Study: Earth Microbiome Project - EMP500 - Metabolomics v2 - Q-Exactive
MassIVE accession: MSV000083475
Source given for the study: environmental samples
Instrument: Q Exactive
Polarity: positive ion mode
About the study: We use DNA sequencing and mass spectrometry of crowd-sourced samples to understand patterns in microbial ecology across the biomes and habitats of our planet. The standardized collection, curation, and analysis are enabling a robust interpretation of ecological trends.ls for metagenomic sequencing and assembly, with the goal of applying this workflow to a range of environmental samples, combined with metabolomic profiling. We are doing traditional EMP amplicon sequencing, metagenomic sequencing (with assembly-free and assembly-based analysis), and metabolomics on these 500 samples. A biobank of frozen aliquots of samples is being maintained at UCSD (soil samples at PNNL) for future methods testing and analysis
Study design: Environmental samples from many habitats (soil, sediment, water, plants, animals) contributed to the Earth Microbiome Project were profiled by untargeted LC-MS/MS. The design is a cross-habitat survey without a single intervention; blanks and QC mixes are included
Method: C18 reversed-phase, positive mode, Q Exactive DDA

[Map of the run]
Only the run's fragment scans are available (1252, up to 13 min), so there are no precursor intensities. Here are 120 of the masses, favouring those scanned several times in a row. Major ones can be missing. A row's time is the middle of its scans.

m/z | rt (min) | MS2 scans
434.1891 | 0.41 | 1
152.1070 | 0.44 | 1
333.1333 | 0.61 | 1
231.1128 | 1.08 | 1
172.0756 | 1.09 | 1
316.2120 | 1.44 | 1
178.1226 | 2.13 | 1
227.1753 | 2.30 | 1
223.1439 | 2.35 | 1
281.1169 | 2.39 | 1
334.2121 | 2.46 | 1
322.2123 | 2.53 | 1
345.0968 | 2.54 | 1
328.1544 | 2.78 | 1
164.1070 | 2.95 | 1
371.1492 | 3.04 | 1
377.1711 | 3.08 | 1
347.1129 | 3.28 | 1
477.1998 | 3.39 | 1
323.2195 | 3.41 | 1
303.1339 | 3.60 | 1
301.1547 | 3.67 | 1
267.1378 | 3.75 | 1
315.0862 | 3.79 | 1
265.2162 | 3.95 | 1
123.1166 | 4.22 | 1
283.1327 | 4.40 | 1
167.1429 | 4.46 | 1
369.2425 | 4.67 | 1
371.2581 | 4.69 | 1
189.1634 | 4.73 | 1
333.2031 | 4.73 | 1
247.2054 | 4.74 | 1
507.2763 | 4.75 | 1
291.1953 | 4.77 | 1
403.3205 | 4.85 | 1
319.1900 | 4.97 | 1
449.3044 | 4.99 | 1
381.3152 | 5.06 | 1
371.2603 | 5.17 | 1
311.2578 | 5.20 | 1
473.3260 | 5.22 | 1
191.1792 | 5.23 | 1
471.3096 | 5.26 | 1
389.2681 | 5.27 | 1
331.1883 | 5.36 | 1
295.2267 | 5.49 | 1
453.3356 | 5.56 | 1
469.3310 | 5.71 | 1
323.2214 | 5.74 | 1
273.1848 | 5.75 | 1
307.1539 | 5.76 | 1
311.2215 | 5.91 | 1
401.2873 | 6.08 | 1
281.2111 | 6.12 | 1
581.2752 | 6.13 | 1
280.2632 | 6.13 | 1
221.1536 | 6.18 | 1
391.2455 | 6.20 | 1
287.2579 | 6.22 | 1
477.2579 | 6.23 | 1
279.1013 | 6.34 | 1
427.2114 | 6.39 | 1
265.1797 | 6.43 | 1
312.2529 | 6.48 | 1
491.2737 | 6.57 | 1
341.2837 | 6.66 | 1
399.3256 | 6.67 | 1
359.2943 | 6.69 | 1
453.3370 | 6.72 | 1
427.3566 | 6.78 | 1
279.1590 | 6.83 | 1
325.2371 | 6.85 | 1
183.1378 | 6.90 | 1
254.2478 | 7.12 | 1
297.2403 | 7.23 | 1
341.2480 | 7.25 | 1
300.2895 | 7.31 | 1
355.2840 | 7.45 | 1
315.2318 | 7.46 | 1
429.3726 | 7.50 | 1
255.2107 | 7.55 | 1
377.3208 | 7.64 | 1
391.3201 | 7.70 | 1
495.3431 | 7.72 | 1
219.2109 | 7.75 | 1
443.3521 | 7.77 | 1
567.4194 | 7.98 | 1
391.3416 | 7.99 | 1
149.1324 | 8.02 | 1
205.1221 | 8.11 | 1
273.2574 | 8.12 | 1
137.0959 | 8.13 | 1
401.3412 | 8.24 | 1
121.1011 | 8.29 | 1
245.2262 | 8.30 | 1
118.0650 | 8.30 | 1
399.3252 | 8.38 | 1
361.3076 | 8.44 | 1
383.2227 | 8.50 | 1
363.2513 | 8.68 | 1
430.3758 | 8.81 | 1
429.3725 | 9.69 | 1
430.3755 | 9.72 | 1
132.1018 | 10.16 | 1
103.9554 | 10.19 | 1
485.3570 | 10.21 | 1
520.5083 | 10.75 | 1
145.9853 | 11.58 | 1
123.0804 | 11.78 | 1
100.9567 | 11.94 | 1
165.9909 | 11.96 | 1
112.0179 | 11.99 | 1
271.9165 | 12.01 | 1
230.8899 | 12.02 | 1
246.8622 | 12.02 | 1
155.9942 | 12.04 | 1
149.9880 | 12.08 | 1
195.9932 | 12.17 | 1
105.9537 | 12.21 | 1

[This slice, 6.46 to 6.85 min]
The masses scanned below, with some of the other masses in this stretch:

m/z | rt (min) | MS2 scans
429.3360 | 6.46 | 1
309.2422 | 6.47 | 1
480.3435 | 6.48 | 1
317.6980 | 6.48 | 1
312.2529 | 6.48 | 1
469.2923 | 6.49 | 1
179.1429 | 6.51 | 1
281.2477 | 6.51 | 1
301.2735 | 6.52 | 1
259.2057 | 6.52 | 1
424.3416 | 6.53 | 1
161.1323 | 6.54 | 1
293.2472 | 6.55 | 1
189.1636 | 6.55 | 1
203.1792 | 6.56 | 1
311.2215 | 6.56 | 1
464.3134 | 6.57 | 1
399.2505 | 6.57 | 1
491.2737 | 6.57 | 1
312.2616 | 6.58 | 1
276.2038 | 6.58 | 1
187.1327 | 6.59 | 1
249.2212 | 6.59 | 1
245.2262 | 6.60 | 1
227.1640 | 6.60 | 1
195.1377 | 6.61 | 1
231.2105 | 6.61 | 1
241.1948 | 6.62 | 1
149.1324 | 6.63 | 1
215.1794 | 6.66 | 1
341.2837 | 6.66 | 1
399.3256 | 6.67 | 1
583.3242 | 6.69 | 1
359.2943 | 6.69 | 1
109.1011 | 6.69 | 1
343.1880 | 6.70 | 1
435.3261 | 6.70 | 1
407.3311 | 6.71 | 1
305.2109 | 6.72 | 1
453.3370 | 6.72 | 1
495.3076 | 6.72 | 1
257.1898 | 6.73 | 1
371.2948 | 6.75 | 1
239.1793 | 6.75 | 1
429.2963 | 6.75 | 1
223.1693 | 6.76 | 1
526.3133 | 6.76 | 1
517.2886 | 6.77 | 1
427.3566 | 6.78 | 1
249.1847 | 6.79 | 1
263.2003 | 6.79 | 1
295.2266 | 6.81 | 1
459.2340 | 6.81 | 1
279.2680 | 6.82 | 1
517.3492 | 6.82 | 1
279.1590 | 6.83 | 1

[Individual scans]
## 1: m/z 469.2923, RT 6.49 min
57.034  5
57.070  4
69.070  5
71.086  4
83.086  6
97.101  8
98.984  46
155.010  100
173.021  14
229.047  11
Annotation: [M+H]+ of LPG O-16:1, C22H45O8P.

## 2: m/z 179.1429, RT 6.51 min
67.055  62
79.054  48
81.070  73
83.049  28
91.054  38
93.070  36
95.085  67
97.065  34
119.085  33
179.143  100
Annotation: Composition C12H19O+; not identified further.

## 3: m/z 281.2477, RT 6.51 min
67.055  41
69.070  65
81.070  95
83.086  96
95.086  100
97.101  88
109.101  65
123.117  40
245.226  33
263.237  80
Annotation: Composition C18H33O2+; not identified further. Likely class: Fatty Acyls.

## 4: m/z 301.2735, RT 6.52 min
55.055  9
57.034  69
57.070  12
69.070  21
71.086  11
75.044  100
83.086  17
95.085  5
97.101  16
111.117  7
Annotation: Likely formula C18H36O3 ([M+H]+, ion C18H37O3+).

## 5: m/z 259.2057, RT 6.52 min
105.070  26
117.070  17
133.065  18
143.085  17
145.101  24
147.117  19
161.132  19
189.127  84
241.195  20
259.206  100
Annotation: Composition C18H27O+; not identified further. Likely class: Fatty Acyls.

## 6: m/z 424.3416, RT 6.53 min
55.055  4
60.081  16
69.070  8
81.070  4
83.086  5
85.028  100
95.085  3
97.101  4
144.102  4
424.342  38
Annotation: Composition C25H46NO4+; not identified further.

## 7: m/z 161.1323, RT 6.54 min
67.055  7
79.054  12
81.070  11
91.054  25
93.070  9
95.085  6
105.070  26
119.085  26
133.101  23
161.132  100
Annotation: Composition C12H17+; not identified further.

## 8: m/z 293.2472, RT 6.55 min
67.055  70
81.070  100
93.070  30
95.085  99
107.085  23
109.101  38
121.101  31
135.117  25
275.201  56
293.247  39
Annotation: A weak lead: FA 18:3 methyl ester, C19H32O2, [M+H]+.

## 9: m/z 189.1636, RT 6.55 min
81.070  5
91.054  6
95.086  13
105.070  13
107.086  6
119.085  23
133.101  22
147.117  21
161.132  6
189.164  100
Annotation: Composition C14H21+; not identified further.

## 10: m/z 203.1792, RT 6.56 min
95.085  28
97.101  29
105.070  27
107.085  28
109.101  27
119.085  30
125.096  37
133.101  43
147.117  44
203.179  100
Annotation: Composition C15H23+; not identified further.

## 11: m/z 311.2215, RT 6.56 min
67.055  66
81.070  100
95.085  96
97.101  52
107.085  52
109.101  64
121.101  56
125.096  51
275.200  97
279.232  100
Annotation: Composition C18H31O4+; not identified further.

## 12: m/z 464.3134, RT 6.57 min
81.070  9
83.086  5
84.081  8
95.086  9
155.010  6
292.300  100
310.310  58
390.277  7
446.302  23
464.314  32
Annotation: Likely formula C23H46NO6P ([M+H]+, ion C23H47NO6P+).
Chance of each structure for C23H46NO6P [M+H]+: 0.13 CCCCCC=CCC=CCCCCCCCCNCCOP(=O)(O)OCC(O)CO (in silico); 0.87 not listed

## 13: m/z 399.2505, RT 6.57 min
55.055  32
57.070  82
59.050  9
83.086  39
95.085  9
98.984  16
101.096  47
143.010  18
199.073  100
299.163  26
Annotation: C18H39O7P, seen as [M+H]+; assigned to Tri(butoxyethyl)phosphate, CCCCOCCOP(=O)(OCCOCCCC)OCCOCCCC. Likely class: Organic phosphoric acids and derivatives.
Chance of each structure for C18H39O7P [M+H]+: 0.96 Tri(butoxyethyl)phosphate, CCCCOCCOP(=O)(OCCOCCCC)OCCOCCCC; 0.04 not listed

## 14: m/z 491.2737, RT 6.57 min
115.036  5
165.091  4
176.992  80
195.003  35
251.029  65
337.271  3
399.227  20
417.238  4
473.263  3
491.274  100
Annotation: Elutes with scan 1, and the two masses fit one molecule, C22H45O8P, as [M+H]+ there and [M+Na]+ here. A weak lead: LPG O-16:1, C22H45O8P, [M+Na]+.

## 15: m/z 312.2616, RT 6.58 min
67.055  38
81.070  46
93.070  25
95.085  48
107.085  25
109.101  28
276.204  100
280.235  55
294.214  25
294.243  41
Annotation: Composition C19H35O3+; not identified further. The selected precursor is its M+1 isotope peak.

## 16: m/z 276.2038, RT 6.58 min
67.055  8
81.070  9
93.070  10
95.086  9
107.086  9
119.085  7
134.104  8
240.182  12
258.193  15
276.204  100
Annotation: Composition C18H27O2+; not identified further. The selected precursor is its M+1 isotope peak.

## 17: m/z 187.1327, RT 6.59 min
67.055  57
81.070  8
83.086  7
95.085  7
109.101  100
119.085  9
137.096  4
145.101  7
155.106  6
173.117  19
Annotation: Likely formula C10H18O3 ([M+H]+, ion C10H19O3+).
Chance of each structure for C10H18O3 [M+H]+: 0.22 Methyl 9-oxononanoate, COC(=O)CCCCCCCC=O; 0.78 not listed

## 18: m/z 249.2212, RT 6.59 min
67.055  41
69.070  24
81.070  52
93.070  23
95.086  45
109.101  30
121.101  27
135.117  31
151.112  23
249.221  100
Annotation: Composition C17H29O+; not identified further.

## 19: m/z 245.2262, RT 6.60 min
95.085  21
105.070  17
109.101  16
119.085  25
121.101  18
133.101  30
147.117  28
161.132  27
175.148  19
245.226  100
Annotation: Composition C18H29+; not identified further.

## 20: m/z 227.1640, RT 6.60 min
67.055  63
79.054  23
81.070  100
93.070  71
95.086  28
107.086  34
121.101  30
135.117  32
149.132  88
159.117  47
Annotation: Composition C13H23O3+; not identified further. Likely class: Fatty Acyls.

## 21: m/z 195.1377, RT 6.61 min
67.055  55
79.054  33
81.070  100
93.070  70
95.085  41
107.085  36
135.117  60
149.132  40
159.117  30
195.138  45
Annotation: Composition C12H19O2+; not identified further.

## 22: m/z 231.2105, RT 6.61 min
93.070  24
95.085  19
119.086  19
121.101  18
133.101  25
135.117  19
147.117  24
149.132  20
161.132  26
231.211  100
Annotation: Composition C17H27+; not identified further.

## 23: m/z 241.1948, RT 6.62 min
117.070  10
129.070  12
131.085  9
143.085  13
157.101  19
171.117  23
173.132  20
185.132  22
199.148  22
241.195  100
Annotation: Composition C18H25+; not identified further.

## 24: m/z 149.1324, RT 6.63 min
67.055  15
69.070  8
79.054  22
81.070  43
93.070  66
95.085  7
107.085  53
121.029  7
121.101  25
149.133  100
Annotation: Composition C11H17+; not identified further.

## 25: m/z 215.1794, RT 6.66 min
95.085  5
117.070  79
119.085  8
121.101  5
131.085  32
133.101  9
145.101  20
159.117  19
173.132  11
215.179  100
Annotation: Composition C16H23+; not identified further.

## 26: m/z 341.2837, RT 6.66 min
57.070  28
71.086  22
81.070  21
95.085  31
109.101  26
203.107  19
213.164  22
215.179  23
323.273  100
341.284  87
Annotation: Composition C24H37O+; not identified further.

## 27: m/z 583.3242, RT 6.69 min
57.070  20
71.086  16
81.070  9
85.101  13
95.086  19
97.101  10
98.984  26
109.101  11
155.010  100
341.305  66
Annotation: Likely the lipid LPI 18:0 (C27H53O12P, [M+H-H2O]+).

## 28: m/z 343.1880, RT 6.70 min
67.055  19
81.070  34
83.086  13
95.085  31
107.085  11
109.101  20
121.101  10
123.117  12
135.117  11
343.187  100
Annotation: Best ion formula, uncertain: C19H28NaO4+.

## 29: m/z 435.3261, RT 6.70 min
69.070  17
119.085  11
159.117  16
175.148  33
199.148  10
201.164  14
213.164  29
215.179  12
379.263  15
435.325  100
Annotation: Composition C30H43O2+; not identified further. Likely class: Prenol lipids.

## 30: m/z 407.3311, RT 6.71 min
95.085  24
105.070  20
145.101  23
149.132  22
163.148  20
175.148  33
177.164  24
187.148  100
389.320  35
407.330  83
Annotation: Composition C29H43O+; not identified further.

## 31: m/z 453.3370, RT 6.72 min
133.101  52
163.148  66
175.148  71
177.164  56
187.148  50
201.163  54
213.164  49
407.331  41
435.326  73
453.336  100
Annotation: Composition C30H45O3+; not identified further.

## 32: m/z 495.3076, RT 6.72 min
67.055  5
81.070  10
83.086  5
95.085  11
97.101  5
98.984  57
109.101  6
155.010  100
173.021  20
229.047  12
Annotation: Likely formula C24H47O8P ([M+H]+, ion C24H48O8P+).

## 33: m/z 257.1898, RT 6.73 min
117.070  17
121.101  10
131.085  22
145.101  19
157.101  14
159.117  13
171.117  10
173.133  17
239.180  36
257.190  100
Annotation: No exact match. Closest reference: Androsterone, CC12CCC3C(CCC4CC(O)CCC43C)C1CCC2=O ([M+H-H2O]+ 273.2213), shifted by -16.0313 (-CH4). That gives C18H25O+. The formula is firmer than the structure.

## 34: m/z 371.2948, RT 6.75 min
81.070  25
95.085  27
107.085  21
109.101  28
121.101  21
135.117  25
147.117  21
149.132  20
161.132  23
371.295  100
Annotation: [M+H-2H2O]+ of C25H42O4; probably Methyl Deoxycholate, COC(=O)CCC(C)C1CCC2C3CCC4CC(O)CCC4(C)C3CC(O)C12C or a near isomer.
Chance of each structure: 0.48 Methyl Deoxycholate, COC(=O)CCC(C)C1CCC2C3CCC4CC(O)CCC4(C)C3CC(O)C12C as [M+H-2H2O]+; 0.06 COC(=O)CCC(C)C1CCC2C3C(O)CC4CC(O)CCC4(C)C3CCC12C as [M+H-2H2O]+; 0.05 COC(=O)CCC(C)C1CCC2C3CCC4C=CCCC4(C)C3CC(O)C12C as [M+H-H2O]+; 0.05 COC(=O)CCC(C)C1CCC2C3CCC4CC(O)CCC4(C)C3C(O)CC12C as [M+H-2H2O]+; 0.03 CC(CCC(=O)O)C1(C)CCC2C3C(O)CC4CC(O)CCC4(C)C3CCC21C as [M+H-2H2O]+; 0.33 not listed

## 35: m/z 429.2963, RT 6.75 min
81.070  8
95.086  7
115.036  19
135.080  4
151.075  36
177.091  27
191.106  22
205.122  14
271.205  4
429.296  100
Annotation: Best ion formula, uncertain: C25H42NaO4+. Another ion of the same compound would help confirm this.

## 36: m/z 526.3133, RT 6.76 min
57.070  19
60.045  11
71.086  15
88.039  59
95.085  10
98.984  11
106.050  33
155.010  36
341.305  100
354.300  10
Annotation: A weak lead: LPS 18:0, C24H48NO9P, [M+H]+.

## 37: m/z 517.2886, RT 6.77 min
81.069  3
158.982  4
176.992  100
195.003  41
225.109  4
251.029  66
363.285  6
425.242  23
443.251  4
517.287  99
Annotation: Appears at about the same time as scan 32, and together they fit one molecule, C24H47O8P, as [M+H]+ there and [M+Na]+ here. A weak lead: LPG O-18:2, C24H47O8P, [M+Na]+.

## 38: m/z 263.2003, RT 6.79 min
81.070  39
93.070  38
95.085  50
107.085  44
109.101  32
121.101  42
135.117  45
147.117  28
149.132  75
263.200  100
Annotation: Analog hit: FA 18:3;O | [M+H-H2O]+ | delta -14.0157 | -CH2. That gives C17H27O2+. Treat the relationship as a lead only.

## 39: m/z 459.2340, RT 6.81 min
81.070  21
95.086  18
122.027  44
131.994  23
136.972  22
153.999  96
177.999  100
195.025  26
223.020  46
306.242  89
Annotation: Ranked ion formulas (unconfirmed): C22H39N2O4S2+, score 0.66. The first would be C22H38N2O4S2 as [M+H]+. Small ions: 95.086 C7H11+, 81.070 C6H9+.

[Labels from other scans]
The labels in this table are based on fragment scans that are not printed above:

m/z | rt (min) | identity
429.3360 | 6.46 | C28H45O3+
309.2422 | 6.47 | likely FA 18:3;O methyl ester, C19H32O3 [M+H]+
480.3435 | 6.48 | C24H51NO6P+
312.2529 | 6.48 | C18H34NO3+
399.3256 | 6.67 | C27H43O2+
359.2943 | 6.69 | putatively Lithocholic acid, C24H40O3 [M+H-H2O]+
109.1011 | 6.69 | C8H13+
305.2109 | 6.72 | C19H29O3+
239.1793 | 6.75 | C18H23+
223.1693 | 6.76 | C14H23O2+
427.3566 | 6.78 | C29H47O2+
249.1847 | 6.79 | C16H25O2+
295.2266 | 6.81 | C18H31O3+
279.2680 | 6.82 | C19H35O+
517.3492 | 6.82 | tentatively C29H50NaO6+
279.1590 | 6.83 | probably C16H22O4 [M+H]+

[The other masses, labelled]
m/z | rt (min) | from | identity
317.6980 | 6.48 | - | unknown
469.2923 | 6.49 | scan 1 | LPG O-16:1, C22H45O8P [M+H]+
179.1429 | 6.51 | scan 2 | C12H19O+
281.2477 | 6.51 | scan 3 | C18H33O2+
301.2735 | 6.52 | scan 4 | probably C18H36O3 [M+H]+
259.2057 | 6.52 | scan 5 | C18H27O+
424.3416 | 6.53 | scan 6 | C25H46NO4+
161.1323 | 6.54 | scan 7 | C12H17+
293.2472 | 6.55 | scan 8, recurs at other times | tentatively FA 18:3 methyl ester, C19H32O2 [M+H]+ (perhaps background, or a peak's tail)
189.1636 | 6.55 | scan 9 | C14H21+
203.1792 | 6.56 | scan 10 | C15H23+
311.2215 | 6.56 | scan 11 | C18H31O4+
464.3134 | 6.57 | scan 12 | probably C23H46NO6P [M+H]+
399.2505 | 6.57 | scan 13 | Tri(butoxyethyl)phosphate, C18H39O7P [M+H]+, usually a lab contaminant
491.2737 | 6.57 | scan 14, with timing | probably [M+Na]+ of the molecule that gives 469.2923 (LPG O-16:1)
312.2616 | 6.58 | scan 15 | perhaps an isotope peak of C19H35O3+
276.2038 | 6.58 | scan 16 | perhaps an isotope peak of C18H27O2+
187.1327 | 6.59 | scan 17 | probably C10H18O3 [M+H]+
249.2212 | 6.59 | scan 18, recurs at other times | C17H29O+ (perhaps background, or a peak's tail)
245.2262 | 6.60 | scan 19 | C18H29+
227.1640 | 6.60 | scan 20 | C13H23O3+
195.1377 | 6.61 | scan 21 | C12H19O2+
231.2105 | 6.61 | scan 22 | C17H27+
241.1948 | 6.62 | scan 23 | C18H25+
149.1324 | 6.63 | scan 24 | C11H17+
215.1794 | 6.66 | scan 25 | C16H23+
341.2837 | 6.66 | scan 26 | C24H37O+
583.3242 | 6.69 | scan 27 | likely LPI 18:0, C27H53O12P [M+H-H2O]+
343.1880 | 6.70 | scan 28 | tentatively C19H28NaO4+
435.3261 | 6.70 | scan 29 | C30H43O2+
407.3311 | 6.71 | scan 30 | C29H43O+
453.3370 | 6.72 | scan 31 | C30H45O3+
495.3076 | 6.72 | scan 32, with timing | probably [M+H]+ of the molecule that gives 517.2886 (tentatively LPG O-18:2)
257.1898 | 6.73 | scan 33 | C18H25O+
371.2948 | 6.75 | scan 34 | likely Methyl Deoxycholate or an isomer, C25H42O4 [M+H-2H2O]+
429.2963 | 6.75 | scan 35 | tentatively C25H42NaO4+
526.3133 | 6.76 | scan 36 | tentatively LPS 18:0, C24H48NO9P [M+H]+
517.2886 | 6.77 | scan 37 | tentatively LPG O-18:2, C24H47O8P [M+Na]+
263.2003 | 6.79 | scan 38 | C17H27O2+
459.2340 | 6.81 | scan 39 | unknown

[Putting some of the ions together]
- At 6.49 min, 2 masses probably come from one molecule, LPG O-16:1 (C22H45O8P): 469.2923 [M+H]+ and 491.2737 [M+Na]+.
- At 6.77 min, 2 masses probably come from one molecule, tentatively LPG O-18:2 (C24H47O8P): 517.2886 [M+Na]+ and 495.3076 [M+H]+.